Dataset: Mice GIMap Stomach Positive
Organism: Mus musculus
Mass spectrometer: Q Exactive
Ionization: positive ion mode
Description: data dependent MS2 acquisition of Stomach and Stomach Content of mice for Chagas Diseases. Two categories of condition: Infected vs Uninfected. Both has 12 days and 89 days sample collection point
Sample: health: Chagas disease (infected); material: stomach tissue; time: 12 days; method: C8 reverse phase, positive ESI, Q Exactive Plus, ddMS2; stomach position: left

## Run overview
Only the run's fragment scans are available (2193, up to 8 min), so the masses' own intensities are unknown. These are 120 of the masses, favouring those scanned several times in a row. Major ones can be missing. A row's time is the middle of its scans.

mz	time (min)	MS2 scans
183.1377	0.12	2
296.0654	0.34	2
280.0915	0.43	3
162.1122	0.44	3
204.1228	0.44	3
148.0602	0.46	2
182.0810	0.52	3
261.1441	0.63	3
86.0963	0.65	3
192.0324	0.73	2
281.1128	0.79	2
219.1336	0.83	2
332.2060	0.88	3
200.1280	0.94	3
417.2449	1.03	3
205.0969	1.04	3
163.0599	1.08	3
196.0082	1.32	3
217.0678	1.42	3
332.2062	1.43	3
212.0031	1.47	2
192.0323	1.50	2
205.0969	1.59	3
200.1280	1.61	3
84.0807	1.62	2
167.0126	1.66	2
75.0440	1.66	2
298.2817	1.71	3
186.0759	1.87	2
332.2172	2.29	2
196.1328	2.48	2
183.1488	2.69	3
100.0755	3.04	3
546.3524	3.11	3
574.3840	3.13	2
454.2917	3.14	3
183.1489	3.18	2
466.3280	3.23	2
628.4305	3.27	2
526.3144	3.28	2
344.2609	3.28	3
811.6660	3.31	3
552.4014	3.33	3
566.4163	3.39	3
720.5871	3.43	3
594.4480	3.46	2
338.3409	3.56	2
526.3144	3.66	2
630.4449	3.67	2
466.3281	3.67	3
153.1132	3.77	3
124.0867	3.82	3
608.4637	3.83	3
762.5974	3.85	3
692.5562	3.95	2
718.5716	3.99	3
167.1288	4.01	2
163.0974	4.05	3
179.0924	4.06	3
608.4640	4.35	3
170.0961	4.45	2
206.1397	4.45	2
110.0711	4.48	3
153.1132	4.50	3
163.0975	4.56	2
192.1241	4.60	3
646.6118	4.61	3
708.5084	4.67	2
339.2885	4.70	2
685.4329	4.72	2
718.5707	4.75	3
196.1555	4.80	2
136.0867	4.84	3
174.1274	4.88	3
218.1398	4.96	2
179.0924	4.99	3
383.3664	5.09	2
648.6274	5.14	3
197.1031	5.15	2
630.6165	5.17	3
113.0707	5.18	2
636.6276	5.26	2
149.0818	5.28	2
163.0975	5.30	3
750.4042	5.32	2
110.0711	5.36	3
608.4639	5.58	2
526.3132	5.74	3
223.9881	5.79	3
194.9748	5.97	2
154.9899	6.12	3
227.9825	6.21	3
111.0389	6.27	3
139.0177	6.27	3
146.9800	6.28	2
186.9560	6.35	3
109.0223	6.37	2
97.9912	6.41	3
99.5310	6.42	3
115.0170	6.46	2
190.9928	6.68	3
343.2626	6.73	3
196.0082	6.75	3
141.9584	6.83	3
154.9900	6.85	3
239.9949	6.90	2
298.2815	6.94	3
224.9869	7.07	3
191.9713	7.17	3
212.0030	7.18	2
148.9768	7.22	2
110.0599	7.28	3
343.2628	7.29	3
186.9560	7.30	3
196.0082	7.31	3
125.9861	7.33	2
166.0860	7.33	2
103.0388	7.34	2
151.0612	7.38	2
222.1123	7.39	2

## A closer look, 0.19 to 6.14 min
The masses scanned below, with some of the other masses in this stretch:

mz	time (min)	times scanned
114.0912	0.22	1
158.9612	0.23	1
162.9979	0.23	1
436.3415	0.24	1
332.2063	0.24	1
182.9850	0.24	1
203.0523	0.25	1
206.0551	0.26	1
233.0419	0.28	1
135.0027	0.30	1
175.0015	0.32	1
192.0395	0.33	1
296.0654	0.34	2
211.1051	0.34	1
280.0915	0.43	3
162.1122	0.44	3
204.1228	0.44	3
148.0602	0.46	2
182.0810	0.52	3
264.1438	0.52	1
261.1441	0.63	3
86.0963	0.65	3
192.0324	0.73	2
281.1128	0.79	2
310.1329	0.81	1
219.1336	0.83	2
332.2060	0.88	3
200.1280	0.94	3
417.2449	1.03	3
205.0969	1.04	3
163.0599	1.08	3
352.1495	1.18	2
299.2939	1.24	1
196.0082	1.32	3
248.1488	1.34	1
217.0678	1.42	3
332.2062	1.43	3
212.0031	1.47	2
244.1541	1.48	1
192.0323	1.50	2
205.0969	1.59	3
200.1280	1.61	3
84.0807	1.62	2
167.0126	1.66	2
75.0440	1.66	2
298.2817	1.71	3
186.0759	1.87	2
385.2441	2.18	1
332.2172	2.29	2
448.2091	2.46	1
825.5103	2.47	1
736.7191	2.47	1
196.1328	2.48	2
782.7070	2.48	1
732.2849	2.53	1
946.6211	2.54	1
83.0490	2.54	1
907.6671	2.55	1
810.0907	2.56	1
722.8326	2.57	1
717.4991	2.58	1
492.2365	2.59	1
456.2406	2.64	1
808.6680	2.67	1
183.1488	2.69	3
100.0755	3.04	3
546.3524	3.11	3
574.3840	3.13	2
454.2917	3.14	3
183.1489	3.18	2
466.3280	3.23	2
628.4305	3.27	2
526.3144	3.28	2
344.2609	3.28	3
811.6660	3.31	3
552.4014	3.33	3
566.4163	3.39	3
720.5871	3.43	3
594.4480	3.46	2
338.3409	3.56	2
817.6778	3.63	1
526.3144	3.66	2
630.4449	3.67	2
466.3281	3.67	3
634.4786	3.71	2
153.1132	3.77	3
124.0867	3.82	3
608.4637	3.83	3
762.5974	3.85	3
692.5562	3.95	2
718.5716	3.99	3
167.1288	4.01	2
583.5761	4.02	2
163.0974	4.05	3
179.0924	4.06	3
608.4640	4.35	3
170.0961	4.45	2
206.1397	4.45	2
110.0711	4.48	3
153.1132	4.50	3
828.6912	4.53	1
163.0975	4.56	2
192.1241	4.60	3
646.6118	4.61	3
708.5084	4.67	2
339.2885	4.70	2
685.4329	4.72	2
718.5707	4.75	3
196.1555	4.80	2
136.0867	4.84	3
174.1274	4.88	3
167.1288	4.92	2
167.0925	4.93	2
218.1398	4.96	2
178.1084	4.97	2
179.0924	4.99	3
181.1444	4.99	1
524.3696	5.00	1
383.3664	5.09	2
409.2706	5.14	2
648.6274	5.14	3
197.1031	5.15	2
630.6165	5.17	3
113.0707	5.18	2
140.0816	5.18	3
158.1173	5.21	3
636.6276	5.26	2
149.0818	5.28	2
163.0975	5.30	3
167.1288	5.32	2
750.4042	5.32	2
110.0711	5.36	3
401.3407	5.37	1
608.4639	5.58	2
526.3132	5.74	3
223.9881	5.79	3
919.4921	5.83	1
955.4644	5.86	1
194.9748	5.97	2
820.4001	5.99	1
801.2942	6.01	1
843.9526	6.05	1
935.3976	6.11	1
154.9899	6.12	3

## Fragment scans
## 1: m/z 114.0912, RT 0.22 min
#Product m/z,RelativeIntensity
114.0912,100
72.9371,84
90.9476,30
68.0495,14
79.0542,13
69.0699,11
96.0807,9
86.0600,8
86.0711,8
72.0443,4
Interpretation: Likely formula C6H11NO ([M+H]+, ion C6H12NO+).

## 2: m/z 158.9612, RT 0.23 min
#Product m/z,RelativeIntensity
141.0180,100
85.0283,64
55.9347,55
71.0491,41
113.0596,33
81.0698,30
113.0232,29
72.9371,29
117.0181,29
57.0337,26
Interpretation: Likely iron adduct ion: FeC3H5NO3+. A better scan would help confirm this. Estimated probability 0.95.

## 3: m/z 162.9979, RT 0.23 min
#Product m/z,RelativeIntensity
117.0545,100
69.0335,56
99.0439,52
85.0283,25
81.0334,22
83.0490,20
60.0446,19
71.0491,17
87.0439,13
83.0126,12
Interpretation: Reads as inorganic or metal-containing ion. A better scan would help confirm this. Estimated probability 0.78.

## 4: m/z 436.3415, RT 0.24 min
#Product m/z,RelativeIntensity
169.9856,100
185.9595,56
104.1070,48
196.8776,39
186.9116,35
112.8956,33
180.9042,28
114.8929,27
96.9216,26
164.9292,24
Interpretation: Ion formula probably C26H46NO4+. A better scan would help confirm this. Much of the strong signal is not assigned to this ion.

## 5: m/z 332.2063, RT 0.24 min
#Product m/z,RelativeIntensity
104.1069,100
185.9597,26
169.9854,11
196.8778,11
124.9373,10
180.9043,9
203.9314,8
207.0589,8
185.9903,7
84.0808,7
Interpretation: Fragments with one fitting formula: 104.1069 C5H14NO+, 84.0808 C5H10N+. Often a marker: 104.1069 (choline); isomers are possible. Formula: undetermined. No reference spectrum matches.

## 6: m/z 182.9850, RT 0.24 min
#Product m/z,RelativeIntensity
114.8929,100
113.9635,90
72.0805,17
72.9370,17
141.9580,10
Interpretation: Reads as inorganic or metal-containing ion. Estimated probability 0.65.

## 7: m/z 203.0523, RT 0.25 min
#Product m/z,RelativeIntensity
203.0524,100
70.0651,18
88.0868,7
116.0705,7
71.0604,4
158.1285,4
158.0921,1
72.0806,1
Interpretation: Fragments with one fitting formula: 71.0604 C3H7N2+. Formula: undetermined. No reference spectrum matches.

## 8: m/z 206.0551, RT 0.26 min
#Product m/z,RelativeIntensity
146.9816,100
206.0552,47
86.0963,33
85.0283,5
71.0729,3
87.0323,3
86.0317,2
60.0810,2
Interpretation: Likely Phosphocholine, C[N+](C)(C)CCOP(=O)([O-])O (C5H14NO4P, [M+Na]+). Estimated probability 0.90.
Peak assignments:
- 206.0552 precursor
- 146.9816 C2H5NaO4P+ (C3H9N lost)
- 86.0963 C5H12N+
Candidates for C5H14NO4P [M+Na]+, with the chance of each:
- Phosphocholine, C[N+](C)(C)CCOP(=O)([O-])O 90%
- other 10%

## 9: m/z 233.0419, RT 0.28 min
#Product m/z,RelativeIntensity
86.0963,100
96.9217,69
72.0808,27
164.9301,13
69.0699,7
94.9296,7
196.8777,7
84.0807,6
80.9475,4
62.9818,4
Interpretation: Fragments with one fitting formula: 84.0807 C5H10N+, 72.0808 C4H10N+. Formula: undetermined. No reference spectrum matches.

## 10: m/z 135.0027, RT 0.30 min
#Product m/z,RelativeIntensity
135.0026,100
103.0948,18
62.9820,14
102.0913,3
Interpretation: Ion formula probably C2H3N2O5+. Possibly formed in the source.

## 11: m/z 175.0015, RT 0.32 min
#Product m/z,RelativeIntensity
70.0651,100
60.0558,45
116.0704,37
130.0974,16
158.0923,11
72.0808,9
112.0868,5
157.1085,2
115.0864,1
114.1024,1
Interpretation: Formula: undetermined. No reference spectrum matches.

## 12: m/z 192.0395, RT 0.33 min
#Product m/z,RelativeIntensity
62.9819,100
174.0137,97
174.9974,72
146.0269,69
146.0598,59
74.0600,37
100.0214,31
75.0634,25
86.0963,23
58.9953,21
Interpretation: Formula: undetermined. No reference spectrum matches.

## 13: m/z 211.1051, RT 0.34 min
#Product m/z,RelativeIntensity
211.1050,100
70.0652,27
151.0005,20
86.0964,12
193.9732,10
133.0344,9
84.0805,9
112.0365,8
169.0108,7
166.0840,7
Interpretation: Likely formula C8H16N2O3 ([M+Na]+, ion C8H16N2NaO3+). A better scan would help confirm this. Estimated probability 0.82.
Peak assignments:
- 211.1050 precursor
- 166.0840 C7H13NNaO2+ (CH3NO lost)
- 112.0365 C3H7NNaO2+ (C5H9NO lost)
- 86.0964 C5H12N+
- 84.0805 C5H10N+
- 70.0652 C4H8N+

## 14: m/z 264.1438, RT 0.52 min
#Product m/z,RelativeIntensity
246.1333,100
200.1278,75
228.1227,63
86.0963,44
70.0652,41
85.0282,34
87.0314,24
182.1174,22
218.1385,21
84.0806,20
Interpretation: Likely formula C11H21NO6 ([M+H]+, ion C11H22NO6+). Estimated probability 0.96. Class: Carboxylic acids and derivatives.
Peak assignments:
- 246.1333 C11H20NO5+ (H2O lost)
- 228.1227 C11H18NO4+ (2 H2O lost)
- 218.1385 C10H20NO4+ (CH2O2 lost)
- 200.1278 C10H18NO3+ (CH2O2 + H2O lost)
- 182.1174 C10H16NO2+
- 86.0963 C5H12N+
- 85.0282 C4H5O2+
- 84.0806 C5H10N+
- 70.0652 C4H8N+
Candidates for C11H21NO6 [M+H]+, with the chance of each:
- CC(C)CC(NCC(=O)C(O)C(O)CO)C(=O)O 42%
- CC(C)CC(NCC1(O)OCC(O)C1O)C(=O)O (in silico) 6%
- CCC(C)C(NCC(=O)C(O)C(O)CO)C(=O)O 4%
- other 48%

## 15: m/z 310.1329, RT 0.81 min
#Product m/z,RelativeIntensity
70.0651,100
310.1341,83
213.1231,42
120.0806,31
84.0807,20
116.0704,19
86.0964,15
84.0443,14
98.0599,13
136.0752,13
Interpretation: Fragments with one fitting formula: 136.0752 C8H10NO+, 120.0806 C8H10N+, 116.0704 C5H10NO2+, 98.0599 C5H8NO+, 86.0964 C5H12N+, 84.0807 C5H10N+, 84.0443 C4H6NO+, 70.0651 C4H8N+. Often a marker: 120.0806 (phenylalanine immonium), 84.0807 (lysine or pipecolate immonium), 70.0651 (proline immonium); isomers are possible. Formula: undetermined. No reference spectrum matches.

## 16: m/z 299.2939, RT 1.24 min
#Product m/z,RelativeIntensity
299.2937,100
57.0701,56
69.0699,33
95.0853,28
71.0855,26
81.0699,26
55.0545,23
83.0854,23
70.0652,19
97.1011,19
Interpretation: Fragments with one fitting formula: 97.1011 C7H13+, 95.0853 C7H11+, 83.0854 C6H11+, 81.0699 C6H9+, 71.0855 C5H11+, 70.0652 C4H8N+, 69.0699 C5H9+, 57.0701 C4H9+, 55.0545 C4H7+. Often a marker: 70.0652 (proline immonium); isomers are possible. Formula: undetermined. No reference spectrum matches.

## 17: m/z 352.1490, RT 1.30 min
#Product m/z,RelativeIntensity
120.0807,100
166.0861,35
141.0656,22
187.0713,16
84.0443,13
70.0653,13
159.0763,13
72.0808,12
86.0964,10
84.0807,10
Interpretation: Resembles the [M+H]+ spectrum of Glu-Val-Phe (CC(C)C(NC(=O)C(N)CCC(=O)O)C(=O)NC(Cc1ccccc1)C(=O)O, m/z 394.1973); the precursor differs by -C3H6. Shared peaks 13, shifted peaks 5. Likely C16H21N3O6, observed as [M+H]+. The link is tentative.
Peak assignments:
- 187.0713 C7H11N2O4+
- 166.0861 C9H12NO2+
- 159.0763 C6H11N2O3+
- 141.0656 C6H9N2O2+
- 120.0807 C8H10N+
- 86.0964 C5H12N+
- 84.0807 C5H10N+
- 84.0443 C4H6NO+
- 72.0808 C4H10N+
- 70.0653 C4H8N+

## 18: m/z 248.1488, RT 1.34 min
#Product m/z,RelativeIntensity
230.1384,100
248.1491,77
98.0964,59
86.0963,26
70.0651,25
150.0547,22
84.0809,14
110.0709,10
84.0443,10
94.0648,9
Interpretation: [M+H]+ of C11H21NO5; a weak lead is OCC1OC(O)(CN2CCCCC2)C(O)C1O or something close to it. Estimated probability 0.51.
Peak assignments:
- 248.1491 precursor
- 230.1384 C11H20NO4+ (H2O lost)
- 150.0547 C8H8NO2+
- 98.0964 C6H12N+
- 94.0648 C6H8N+
- 86.0963 C5H12N+
- 84.0809 C5H10N+
- 84.0443 C4H6NO+
- 70.0651 C4H8N+
Candidates for C11H21NO5 [M+H]+, with the chance of each:
- OCC1OC(O)(CN2CCCCC2)C(O)C1O 36%
- 2-(piperidin-1-ylmethyl)oxane-2,3,4,5-tetrol, OC1COC(O)(CN2CCCCC2)C(O)C1O 8%
- OCC1(O)OC(CN2CCCCC2)C(O)C1O 4%
- OCC1OC(O)C(N2CCCCC2)C(O)C1O (in silico) 3%
- other 49%

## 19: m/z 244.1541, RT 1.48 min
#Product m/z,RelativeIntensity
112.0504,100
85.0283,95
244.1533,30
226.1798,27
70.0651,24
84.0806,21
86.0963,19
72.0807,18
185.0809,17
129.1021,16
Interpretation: Lipid: CAR 5:1 (C12H21NO4, [M+H]+).
Peak assignments:
- 244.1533 precursor
- 185.0809 C9H13O4+ (C3H9N lost)
- 86.0963 C5H12N+
- 85.0283 C4H5O2+
- 84.0806 C5H10N+
- 72.0807 C4H10N+
- 70.0651 C4H8N+

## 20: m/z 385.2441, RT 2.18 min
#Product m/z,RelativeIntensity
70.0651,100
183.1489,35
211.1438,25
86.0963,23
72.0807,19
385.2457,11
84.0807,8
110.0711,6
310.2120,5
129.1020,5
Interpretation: Likely formula C18H32N4O5 ([M+H]+, ion C18H33N4O5+). Estimated probability 0.98. Class: Polypeptides.
Peak assignments:
- 385.2457 precursor
- 310.2120 C16H28N3O3+ (C2H5NO2 lost)
- 211.1438 C11H19N2O2+
- 183.1489 C10H19N2O+
- 129.1020 C6H13N2O+
- 110.0711 C5H8N3+
- 86.0963 C5H12N+
- 84.0807 C5H10N+
- 72.0807 C4H10N+
- 70.0651 C4H8N+
Candidates for C18H32N4O5 [M+H]+, with the chance of each:
- CCC(C)C(NC(=O)C1CCCN1)C(=O)NC(C(=O)NCC(=O)O)C(C)C (in silico) 14%
- CC(C)CC(NC(=O)C1CCCN1)C(=O)NC(C(=O)NCC(=O)O)C(C)C (in silico) 7%
- other 79%

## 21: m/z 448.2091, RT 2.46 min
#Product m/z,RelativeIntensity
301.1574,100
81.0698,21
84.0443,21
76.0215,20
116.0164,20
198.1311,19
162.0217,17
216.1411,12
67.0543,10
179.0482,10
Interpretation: Likely formula C19H33N3O7S ([M+H]+, ion C19H34N3O7S+). Estimated probability 0.91. Class: Carboxylic acids and derivatives.
Peak assignments:
- 301.1574 C14H25N2O3S+
- 216.1411 C11H22NOS+
- 198.1311 C11H20NS+
- 162.0217 C5H8NO3S+
- 116.0164 C4H6NOS+
- 84.0443 C4H6NO+
- 81.0698 C6H9+
- 76.0215 C2H6NS+
- 67.0543 C5H7+
Candidates for C19H33N3O7S [M+H]+, with the chance of each:
- CCCCCCC(CC=O)SCC(NC(=O)CCC(N)C(=O)O)C(=O)NCC(=O)O 42%
- CCCCCCCC(C=O)SCC(NC(=O)CCC(N)C(=O)O)C(=O)NCC(=O)O (in silico) 4%
- other 54%

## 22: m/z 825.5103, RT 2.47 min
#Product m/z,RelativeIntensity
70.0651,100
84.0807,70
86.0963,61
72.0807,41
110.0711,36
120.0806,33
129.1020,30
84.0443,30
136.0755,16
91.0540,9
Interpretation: Fragments with one fitting formula: 136.0755 C8H10NO+, 129.1020 C6H13N2O+, 120.0806 C8H10N+, 110.0711 C5H8N3+, 91.0540 C7H7+, 86.0963 C5H12N+, 84.0807 C5H10N+, 84.0443 C4H6NO+, 72.0807 C4H10N+, 70.0651 C4H8N+. Often a marker: 136.0755 (tyrosine immonium), 120.0806 (phenylalanine immonium), 110.0711 (histidine immonium); isomers are possible. Formula: undetermined. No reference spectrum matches.

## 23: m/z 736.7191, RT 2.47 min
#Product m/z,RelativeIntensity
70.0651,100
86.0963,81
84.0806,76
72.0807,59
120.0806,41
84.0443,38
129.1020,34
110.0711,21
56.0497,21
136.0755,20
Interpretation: Fragments with one fitting formula: 136.0755 C8H10NO+, 129.1020 C6H13N2O+, 120.0806 C8H10N+, 110.0711 C5H8N3+, 86.0963 C5H12N+, 84.0806 C5H10N+, 84.0443 C4H6NO+, 72.0807 C4H10N+, 70.0651 C4H8N+, 56.0497 C3H6N+. Often a marker: 136.0755 (tyrosine immonium), 120.0806 (phenylalanine immonium), 110.0711 (histidine immonium); isomers are possible. Formula candidates: C47H94NO4+ 0.11. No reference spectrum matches.

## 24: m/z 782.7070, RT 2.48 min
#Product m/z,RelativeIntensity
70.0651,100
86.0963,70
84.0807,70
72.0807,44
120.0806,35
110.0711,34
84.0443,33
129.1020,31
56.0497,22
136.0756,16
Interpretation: Fragments with one fitting formula: 136.0756 C8H10NO+, 129.1020 C6H13N2O+, 120.0806 C8H10N+, 110.0711 C5H8N3+, 86.0963 C5H12N+, 84.0807 C5H10N+, 84.0443 C4H6NO+, 72.0807 C4H10N+, 70.0651 C4H8N+, 56.0497 C3H6N+. Often a marker: 136.0756 (tyrosine immonium), 120.0806 (phenylalanine immonium), 110.0711 (histidine immonium); isomers are possible. Formula: undetermined. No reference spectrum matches.

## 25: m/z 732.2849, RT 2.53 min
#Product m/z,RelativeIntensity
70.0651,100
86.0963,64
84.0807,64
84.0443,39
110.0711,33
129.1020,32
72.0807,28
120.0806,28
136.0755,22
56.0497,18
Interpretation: Fragments with one fitting formula: 136.0755 C8H10NO+, 129.1020 C6H13N2O+, 120.0806 C8H10N+, 110.0711 C5H8N3+, 86.0963 C5H12N+, 84.0807 C5H10N+, 84.0443 C4H6NO+, 72.0807 C4H10N+, 70.0651 C4H8N+, 56.0497 C3H6N+. Often a marker: 136.0755 (tyrosine immonium), 120.0806 (phenylalanine immonium), 110.0711 (histidine immonium); isomers are possible. Formula: undetermined. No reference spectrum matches.

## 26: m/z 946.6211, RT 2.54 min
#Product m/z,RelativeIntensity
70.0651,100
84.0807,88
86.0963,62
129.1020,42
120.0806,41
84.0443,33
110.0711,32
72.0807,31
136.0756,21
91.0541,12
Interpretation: Fragments with one fitting formula: 136.0756 C8H10NO+, 129.1020 C6H13N2O+, 120.0806 C8H10N+, 110.0711 C5H8N3+, 91.0541 C7H7+, 86.0963 C5H12N+, 84.0807 C5H10N+, 84.0443 C4H6NO+, 72.0807 C4H10N+, 70.0651 C4H8N+. Often a marker: 136.0756 (tyrosine immonium), 120.0806 (phenylalanine immonium), 110.0711 (histidine immonium); isomers are possible. Formula: undetermined. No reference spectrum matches.

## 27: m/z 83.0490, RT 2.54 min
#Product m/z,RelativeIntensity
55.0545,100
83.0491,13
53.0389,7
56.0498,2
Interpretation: Ion formula C5H7O+; adduct and structure open. Estimated probability 1.00.
Peak assignments:
- 83.0491 precursor
- 55.0545 C4H7+ (CO lost)
- 53.0389 C4H5+ (CH2O lost)

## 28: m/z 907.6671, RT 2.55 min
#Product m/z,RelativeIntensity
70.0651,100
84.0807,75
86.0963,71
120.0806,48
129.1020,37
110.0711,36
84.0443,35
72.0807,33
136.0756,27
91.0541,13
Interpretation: Fragments with one fitting formula: 136.0756 C8H10NO+, 129.1020 C6H13N2O+, 120.0806 C8H10N+, 110.0711 C5H8N3+, 91.0541 C7H7+, 86.0963 C5H12N+, 84.0807 C5H10N+, 84.0443 C4H6NO+, 72.0807 C4H10N+, 70.0651 C4H8N+. Often a marker: 136.0756 (tyrosine immonium), 120.0806 (phenylalanine immonium), 110.0711 (histidine immonium); isomers are possible. Formula: undetermined. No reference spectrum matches.

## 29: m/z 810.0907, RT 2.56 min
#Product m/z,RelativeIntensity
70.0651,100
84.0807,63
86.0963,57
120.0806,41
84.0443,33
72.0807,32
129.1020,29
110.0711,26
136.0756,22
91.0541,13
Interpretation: Fragments with one fitting formula: 136.0756 C8H10NO+, 129.1020 C6H13N2O+, 120.0806 C8H10N+, 110.0711 C5H8N3+, 91.0541 C7H7+, 86.0963 C5H12N+, 84.0807 C5H10N+, 84.0443 C4H6NO+, 72.0807 C4H10N+, 70.0651 C4H8N+. Often a marker: 136.0756 (tyrosine immonium), 120.0806 (phenylalanine immonium), 110.0711 (histidine immonium); isomers are possible. Formula: undetermined. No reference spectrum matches.

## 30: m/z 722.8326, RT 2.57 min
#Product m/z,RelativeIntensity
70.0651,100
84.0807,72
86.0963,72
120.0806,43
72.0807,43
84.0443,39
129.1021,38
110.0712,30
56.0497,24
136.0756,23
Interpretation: Fragments with one fitting formula: 136.0756 C8H10NO+, 129.1021 C6H13N2O+, 120.0806 C8H10N+, 110.0712 C5H8N3+, 86.0963 C5H12N+, 84.0807 C5H10N+, 84.0443 C4H6NO+, 72.0807 C4H10N+, 70.0651 C4H8N+, 56.0497 C3H6N+. Often a marker: 136.0756 (tyrosine immonium), 120.0806 (phenylalanine immonium), 110.0712 (histidine immonium); isomers are possible. Formula: undetermined. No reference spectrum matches.

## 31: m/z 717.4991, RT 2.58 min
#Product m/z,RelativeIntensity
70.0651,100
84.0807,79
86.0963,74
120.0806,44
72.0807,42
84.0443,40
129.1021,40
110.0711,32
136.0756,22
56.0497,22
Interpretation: Fragments with one fitting formula: 136.0756 C8H10NO+, 129.1021 C6H13N2O+, 120.0806 C8H10N+, 110.0711 C5H8N3+, 86.0963 C5H12N+, 84.0807 C5H10N+, 84.0443 C4H6NO+, 72.0807 C4H10N+, 70.0651 C4H8N+, 56.0497 C3H6N+. Often a marker: 136.0756 (tyrosine immonium), 120.0806 (phenylalanine immonium), 110.0711 (histidine immonium); isomers are possible. Formula candidates: C36H69N4O10+ 0.16. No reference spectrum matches.

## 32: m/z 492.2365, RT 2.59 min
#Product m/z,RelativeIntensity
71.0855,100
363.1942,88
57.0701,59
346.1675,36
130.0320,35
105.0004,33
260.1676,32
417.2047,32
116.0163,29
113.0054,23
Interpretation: Likely formula C21H37N3O8S ([M+H]+, ion C21H38N3O8S+). Estimated probability 0.97. Class: Carboxylic acids and derivatives.
Peak assignments:
- 417.2047 C19H33N2O6S+ (C2H5NO2 lost)
- 363.1942 C16H31N2O5S+
- 346.1675 C16H28NO5S+
- 260.1676 C13H26NO2S+
- 130.0320 C5H8NOS+
- 116.0163 C4H6NOS+
- 113.0054 C5H5OS+
- 105.0004 C3H5O2S+
- 71.0855 C5H11+
- 57.0701 C4H9+
Candidates for C21H37N3O8S [M+H]+, with the chance of each:
- CCCCC(CC)COC(=O)CCSCC(NC(=O)CCC(N)C(=O)O)C(=O)NCC(=O)O (in silico) 13%
- CCCCCCCCOC(=O)CCSCC(NC(=O)CCC(N)C(=O)O)C(=O)NCC(=O)O (in silico) 4%
- other 83%

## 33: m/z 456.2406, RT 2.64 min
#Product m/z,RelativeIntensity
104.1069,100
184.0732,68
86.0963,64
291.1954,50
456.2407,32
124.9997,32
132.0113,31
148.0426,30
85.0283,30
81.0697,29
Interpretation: Formula C23H37NO6S ([M+H]+), rings plus double bonds: 6. No structure assigned.
Peak assignments:
- 456.2407 precursor
- 291.1954 C18H27O3+
- 148.0426 C5H10NO2S+
- 132.0113 C4H6NO2S+
- 104.1069 C5H14NO+
- 86.0963 C5H12N+
- 85.0283 C4H5O2+
- 81.0697 C6H9+

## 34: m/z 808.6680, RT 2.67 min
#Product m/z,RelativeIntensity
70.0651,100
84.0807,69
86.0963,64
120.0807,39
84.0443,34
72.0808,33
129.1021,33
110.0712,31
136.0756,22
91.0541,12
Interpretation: Fragments with one fitting formula: 136.0756 C8H10NO+, 129.1021 C6H13N2O+, 120.0807 C8H10N+, 110.0712 C5H8N3+, 91.0541 C7H7+, 86.0963 C5H12N+, 84.0807 C5H10N+, 84.0443 C4H6NO+, 72.0808 C4H10N+, 70.0651 C4H8N+. Often a marker: 136.0756 (tyrosine immonium), 120.0807 (phenylalanine immonium), 110.0712 (histidine immonium); isomers are possible. Formula: undetermined. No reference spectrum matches.

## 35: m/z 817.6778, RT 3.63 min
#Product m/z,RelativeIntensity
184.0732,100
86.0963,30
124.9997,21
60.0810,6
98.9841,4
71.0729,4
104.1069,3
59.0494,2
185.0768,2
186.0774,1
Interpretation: Fragments with one fitting formula: 86.0963 C5H12N+, 60.0810 C3H10N+. Formula: undetermined. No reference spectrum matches.

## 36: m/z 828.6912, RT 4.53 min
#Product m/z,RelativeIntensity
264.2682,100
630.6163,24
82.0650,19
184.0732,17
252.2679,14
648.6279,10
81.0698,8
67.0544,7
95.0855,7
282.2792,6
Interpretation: Likely formula C48H93NO9 ([M+H]+, ion C48H94NO9+). Estimated probability 0.97.
Peak assignments:
- 648.6279 C42H82NO3+
- 630.6163 C42H80NO2+
- 282.2792 C18H36NO+
- 264.2682 C18H34N+
- 252.2679 C17H34N+
- 95.0855 C7H11+
- 82.0650 C5H8N+
- 81.0698 C6H9+
- 67.0544 C5H7+

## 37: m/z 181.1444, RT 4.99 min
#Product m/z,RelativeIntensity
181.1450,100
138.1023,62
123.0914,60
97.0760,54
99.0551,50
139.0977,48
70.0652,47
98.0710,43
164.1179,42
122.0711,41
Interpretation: Ion formula probably C9H17N4+. Estimated probability 0.69.
Peak assignments:
- 181.1450 precursor
- 164.1179 C9H14N3+ (NH3 lost)
- 139.0977 C6H11N4+ (C3H6 lost)
- 138.1023 C7H12N3+ (C2H5N lost)
- 123.0914 C7H11N2+ (C2H6N2 lost)
- 122.0711 C6H8N3+ (C3H9N lost)
- 98.0710 C4H8N3+ (C5H9N lost)
- 97.0760 C5H9N2+ (C4H8N2 lost)
- 70.0652 C4H8N+

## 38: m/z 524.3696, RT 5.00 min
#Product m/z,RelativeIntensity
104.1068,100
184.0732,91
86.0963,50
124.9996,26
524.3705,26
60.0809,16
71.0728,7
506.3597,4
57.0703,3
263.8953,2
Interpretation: Fragments are those of a lysophosphatidylcholine. Mass fits LPC 18:0, C26H54NO7P, as [M+H]+.
Peak assignments:
- 524.3705 precursor
- 184.0732 C5H15NO4P+
- 124.9996 C2H6O4P+
- 104.1068 C5H14NO+
- 86.0963 C5H12N+
- 60.0809 C3H10N+

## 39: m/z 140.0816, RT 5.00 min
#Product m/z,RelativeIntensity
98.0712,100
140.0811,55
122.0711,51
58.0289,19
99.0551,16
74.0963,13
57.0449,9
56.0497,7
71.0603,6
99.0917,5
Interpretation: Ion formula C6H10N3O+; adduct and structure open. Estimated probability 0.99.
Peak assignments:
- 140.0811 precursor
- 122.0711 C6H8N3+ (H2O lost)
- 99.0551 C4H7N2O+ (C2H3N lost)
- 98.0712 C4H8N3+ (C2H2O lost)
- 71.0603 C3H7N2+ (C3H3NO lost)
- 58.0289 C2H4NO+ (C4H6N2 lost)
- 57.0449 C2H5N2+ (C4H5NO lost)
- 56.0497 C3H6N+ (C3H4N2O lost)

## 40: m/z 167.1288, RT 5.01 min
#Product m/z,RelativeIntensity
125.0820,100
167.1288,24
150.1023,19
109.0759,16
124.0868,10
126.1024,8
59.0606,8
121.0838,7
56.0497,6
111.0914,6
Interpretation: Ion formula C8H15N4+; adduct and structure open. Estimated probability 1.00.
Peak assignments:
- 167.1288 precursor
- 150.1023 C8H12N3+ (NH3 lost)
- 126.1024 C6H12N3+ (C2H3N lost)
- 125.0820 C5H9N4+ (C3H6 lost)
- 124.0868 C6H10N3+ (C2H5N lost)
- 111.0914 C6H11N2+ (C2H4N2 lost)
- 109.0759 C6H9N2+ (C2H6N2 lost)
- 59.0606 C2H7N2+
- 56.0497 C3H6N+

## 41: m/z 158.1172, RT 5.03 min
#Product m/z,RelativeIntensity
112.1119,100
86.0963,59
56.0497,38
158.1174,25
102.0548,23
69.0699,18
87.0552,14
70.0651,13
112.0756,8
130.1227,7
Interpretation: Likely formula C8H15NO2 ([M+H]+, ion C8H16NO2+). Estimated probability 0.88. Class: Carboxylic acids and derivatives.
Peak assignments:
- 158.1174 precursor
- 130.1227 C7H16NO+ (CO lost)
- 112.1119 C7H14N+ (CH2O2 lost)
- 112.0756 C6H10NO+ (C2H6O lost)
- 102.0548 C4H8NO2+ (C4H8 lost)
- 86.0963 C5H12N+ (C3H4O2 lost)
- 70.0651 C4H8N+ (C4H8O2 lost)
- 69.0699 C5H9+ (C3H7NO2 lost)
- 56.0497 C3H6N+
Candidates for C8H15NO2 [M+H]+, with the chance of each:
- 2-(ethenylamino)-4-methylpentanoic acid, C=CNC(CC(C)C)C(=O)O 13%
- 2-methyl-4-(2-methylpropyl)-1,3-oxazolidin-5-one, CC(C)CC1NC(C)OC1=O 4%
- other 83%

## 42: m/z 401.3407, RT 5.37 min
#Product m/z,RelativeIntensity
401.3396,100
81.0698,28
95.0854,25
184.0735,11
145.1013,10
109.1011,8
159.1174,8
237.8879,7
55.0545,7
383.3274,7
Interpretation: Fragments with one fitting formula: 145.1013 C11H13+, 109.1011 C8H13+, 95.0854 C7H11+, 81.0698 C6H9+, 55.0545 C4H7+. Formula: undetermined. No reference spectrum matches.

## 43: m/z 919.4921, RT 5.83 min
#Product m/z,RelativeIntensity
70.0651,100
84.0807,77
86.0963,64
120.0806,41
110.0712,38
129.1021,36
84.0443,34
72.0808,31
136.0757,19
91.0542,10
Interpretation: Fragments with one fitting formula: 136.0757 C8H10NO+, 129.1021 C6H13N2O+, 120.0806 C8H10N+, 110.0712 C5H8N3+, 91.0542 C7H7+, 86.0963 C5H12N+, 84.0807 C5H10N+, 84.0443 C4H6NO+, 72.0808 C4H10N+, 70.0651 C4H8N+. Often a marker: 136.0757 (tyrosine immonium), 120.0806 (phenylalanine immonium), 110.0712 (histidine immonium); isomers are possible. Formula: undetermined. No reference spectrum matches.

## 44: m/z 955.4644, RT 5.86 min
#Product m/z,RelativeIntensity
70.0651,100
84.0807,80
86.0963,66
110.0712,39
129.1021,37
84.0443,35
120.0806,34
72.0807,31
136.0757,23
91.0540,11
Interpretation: Fragments with one fitting formula: 136.0757 C8H10NO+, 129.1021 C6H13N2O+, 120.0806 C8H10N+, 110.0712 C5H8N3+, 91.0540 C7H7+, 86.0963 C5H12N+, 84.0807 C5H10N+, 84.0443 C4H6NO+, 72.0807 C4H10N+, 70.0651 C4H8N+. Often a marker: 136.0757 (tyrosine immonium), 120.0806 (phenylalanine immonium), 110.0712 (histidine immonium); isomers are possible. Formula: undetermined. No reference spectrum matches.

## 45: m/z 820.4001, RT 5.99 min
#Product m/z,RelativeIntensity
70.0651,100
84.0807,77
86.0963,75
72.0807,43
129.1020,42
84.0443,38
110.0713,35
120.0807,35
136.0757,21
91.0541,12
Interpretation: Fragments with one fitting formula: 136.0757 C8H10NO+, 129.1020 C6H13N2O+, 120.0807 C8H10N+, 110.0713 C5H8N3+, 91.0541 C7H7+, 86.0963 C5H12N+, 84.0807 C5H10N+, 84.0443 C4H6NO+, 72.0807 C4H10N+, 70.0651 C4H8N+. Often a marker: 136.0757 (tyrosine immonium), 120.0807 (phenylalanine immonium), 110.0713 (histidine immonium); isomers are possible. Formula: undetermined. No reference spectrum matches.

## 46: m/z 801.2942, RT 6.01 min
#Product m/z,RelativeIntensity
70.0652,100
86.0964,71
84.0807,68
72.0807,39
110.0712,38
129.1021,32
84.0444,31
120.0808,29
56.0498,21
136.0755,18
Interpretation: Fragments with one fitting formula: 136.0755 C8H10NO+, 129.1021 C6H13N2O+, 120.0808 C8H10N+, 110.0712 C5H8N3+, 86.0964 C5H12N+, 84.0807 C5H10N+, 84.0444 C4H6NO+, 72.0807 C4H10N+, 70.0652 C4H8N+, 56.0498 C3H6N+. Often a marker: 136.0755 (tyrosine immonium), 120.0808 (phenylalanine immonium), 110.0712 (histidine immonium); isomers are possible. Formula: undetermined. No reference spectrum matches.

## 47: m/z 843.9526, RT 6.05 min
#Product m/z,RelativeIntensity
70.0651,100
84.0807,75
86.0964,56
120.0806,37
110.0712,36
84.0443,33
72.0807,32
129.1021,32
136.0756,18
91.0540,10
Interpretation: Fragments with one fitting formula: 136.0756 C8H10NO+, 129.1021 C6H13N2O+, 120.0806 C8H10N+, 110.0712 C5H8N3+, 91.0540 C7H7+, 86.0964 C5H12N+, 84.0807 C5H10N+, 84.0443 C4H6NO+, 72.0807 C4H10N+, 70.0651 C4H8N+. Often a marker: 136.0756 (tyrosine immonium), 120.0806 (phenylalanine immonium), 110.0712 (histidine immonium); isomers are possible. Formula: undetermined. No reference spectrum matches.

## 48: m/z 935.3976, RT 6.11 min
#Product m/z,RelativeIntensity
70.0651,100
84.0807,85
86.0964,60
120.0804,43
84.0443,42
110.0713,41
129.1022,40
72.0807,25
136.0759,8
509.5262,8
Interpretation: Fragments with one fitting formula: 136.0759 C8H10NO+, 129.1022 C6H13N2O+, 120.0804 C8H10N+, 110.0713 C5H8N3+, 86.0964 C5H12N+, 84.0807 C5H10N+, 84.0443 C4H6NO+, 72.0807 C4H10N+, 70.0651 C4H8N+. Often a marker: 120.0804 (phenylalanine immonium), 110.0713 (histidine immonium), 86.0964 (leucine or isoleucine immonium); isomers are possible. Formula: undetermined. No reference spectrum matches.

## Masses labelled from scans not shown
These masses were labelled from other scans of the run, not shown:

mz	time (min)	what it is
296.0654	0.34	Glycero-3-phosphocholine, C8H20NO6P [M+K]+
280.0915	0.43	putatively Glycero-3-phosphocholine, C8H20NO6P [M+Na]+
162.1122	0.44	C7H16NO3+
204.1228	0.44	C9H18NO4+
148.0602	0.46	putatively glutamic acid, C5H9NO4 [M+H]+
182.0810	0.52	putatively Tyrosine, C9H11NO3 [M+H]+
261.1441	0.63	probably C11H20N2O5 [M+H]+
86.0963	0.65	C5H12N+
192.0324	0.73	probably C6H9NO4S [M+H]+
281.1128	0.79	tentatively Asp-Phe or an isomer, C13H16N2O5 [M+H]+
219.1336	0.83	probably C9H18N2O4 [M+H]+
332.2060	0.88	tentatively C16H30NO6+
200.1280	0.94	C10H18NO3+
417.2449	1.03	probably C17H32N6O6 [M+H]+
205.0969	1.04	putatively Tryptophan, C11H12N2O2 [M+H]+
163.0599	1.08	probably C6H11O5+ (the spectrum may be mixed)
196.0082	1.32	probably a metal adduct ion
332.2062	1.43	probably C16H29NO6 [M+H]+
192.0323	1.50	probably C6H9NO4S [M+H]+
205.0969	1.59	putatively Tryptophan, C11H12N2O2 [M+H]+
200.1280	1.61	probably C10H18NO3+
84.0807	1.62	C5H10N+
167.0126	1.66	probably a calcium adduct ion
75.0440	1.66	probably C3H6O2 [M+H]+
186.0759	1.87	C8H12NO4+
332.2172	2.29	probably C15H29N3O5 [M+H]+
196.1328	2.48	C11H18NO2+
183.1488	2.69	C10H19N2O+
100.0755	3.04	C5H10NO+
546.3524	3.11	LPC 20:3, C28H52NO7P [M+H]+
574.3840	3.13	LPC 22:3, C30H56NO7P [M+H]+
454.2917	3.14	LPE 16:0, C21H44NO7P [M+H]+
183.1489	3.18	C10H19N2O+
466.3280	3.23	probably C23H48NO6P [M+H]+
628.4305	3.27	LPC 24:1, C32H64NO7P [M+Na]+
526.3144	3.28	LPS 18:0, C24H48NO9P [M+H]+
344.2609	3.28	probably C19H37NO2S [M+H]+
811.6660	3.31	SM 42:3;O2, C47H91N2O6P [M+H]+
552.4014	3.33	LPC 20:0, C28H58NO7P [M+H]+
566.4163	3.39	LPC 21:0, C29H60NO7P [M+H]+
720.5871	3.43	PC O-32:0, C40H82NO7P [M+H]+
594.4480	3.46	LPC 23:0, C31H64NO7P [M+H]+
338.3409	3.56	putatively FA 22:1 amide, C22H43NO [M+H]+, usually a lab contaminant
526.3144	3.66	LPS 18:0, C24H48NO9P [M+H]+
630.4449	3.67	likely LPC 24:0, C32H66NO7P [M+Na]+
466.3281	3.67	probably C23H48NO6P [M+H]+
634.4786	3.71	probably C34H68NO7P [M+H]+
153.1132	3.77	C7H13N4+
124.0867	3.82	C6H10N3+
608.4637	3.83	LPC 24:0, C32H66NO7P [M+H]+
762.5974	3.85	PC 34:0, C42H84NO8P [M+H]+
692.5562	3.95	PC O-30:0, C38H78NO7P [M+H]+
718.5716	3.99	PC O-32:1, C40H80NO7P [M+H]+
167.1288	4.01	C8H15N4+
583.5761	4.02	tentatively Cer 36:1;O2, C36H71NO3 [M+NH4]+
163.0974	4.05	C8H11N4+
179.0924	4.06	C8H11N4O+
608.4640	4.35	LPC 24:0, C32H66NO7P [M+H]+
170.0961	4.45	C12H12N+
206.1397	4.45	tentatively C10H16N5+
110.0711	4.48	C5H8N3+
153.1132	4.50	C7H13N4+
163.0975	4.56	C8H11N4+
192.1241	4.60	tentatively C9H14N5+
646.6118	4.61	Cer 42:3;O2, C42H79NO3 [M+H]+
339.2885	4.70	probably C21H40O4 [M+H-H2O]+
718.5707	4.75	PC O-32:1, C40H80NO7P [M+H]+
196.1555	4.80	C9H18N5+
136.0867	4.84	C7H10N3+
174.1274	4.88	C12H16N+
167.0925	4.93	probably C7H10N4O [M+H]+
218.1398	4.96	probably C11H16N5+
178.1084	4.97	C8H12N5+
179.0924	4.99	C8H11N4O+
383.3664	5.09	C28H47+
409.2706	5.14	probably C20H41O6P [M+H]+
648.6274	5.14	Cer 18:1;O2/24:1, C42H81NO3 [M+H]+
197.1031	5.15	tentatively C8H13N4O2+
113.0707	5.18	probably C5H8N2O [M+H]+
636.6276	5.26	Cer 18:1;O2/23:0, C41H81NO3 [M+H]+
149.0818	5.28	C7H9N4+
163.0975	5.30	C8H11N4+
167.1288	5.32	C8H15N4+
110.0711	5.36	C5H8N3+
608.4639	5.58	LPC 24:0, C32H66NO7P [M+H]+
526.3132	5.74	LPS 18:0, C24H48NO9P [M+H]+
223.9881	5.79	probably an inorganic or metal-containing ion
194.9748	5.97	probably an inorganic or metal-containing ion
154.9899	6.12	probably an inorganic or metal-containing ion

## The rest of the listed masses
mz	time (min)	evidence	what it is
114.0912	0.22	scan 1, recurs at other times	probably C6H11NO [M+H]+ (perhaps background, or a peak's tail)
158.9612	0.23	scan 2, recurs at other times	probably an iron adduct ion (perhaps background, or a peak's tail)
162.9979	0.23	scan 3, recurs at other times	probably an inorganic or metal-containing ion (perhaps background, or a peak's tail)
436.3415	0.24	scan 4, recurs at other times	tentatively C26H46NO4+ (the spectrum may be mixed) (perhaps background, or a peak's tail)
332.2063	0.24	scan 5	not assigned
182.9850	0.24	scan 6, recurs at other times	probably an inorganic or metal-containing ion (perhaps background, or a peak's tail)
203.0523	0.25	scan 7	not assigned
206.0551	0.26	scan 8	likely Phosphocholine, C5H14NO4P [M+Na]+
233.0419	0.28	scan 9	not assigned
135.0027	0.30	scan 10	tentatively C2H3N2O5+
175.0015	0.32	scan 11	not assigned
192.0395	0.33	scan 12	not assigned
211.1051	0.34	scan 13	probably C8H16N2O3 [M+Na]+
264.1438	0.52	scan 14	probably C11H21NO6 [M+H]+
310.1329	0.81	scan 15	not assigned
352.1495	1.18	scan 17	probably C16H21N3O6 [M+H]+
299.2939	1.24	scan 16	not assigned
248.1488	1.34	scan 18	tentatively OCC1OC(O)(CN2CCCCC2)C(O)C1O or an isomer, C11H21NO5 [M+H]+
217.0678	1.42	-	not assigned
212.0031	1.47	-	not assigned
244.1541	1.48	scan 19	CAR 5:1, C12H21NO4 [M+H]+
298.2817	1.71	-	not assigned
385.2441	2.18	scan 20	probably C18H32N4O5 [M+H]+
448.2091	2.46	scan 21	probably C19H33N3O7S [M+H]+
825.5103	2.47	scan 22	not assigned
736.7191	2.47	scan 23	not assigned
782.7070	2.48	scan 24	not assigned
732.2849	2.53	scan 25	not assigned
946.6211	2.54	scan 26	not assigned
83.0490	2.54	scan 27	C5H7O+
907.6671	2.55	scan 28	not assigned
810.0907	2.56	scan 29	not assigned
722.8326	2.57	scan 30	not assigned
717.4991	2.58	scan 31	not assigned
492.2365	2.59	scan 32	probably C21H37N3O8S [M+H]+
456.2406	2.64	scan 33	probably C23H37NO6S [M+H]+
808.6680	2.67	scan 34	not assigned
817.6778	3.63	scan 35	not assigned
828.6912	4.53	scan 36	probably C48H93NO9 [M+H]+
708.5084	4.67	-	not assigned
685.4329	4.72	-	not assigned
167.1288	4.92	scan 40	C8H15N4+
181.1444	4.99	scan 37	tentatively C9H17N4+
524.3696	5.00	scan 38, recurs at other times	LPC 18:0, C26H54NO7P [M+H]+ (perhaps background, or a peak's tail)
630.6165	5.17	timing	probably [M+H-H2O]+ of the molecule that gives 648.6274 (Cer 18:1;O2/24:1)
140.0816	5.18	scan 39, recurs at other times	C6H10N3O+ (perhaps background, or a peak's tail)
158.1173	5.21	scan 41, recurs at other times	probably C8H15NO2 [M+H]+ (perhaps background, or a peak's tail)
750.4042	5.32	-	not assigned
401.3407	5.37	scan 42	not assigned
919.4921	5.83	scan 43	not assigned
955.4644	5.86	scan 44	not assigned
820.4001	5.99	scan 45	not assigned
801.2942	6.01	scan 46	not assigned
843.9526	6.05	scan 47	not assigned
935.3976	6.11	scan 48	not assigned

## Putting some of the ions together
- At 5.14 min, 2 masses probably come from one molecule, Cer 18:1;O2/24:1 (C42H81NO3): 648.6274 [M+H]+ and 630.6165 [M+H-H2O]+.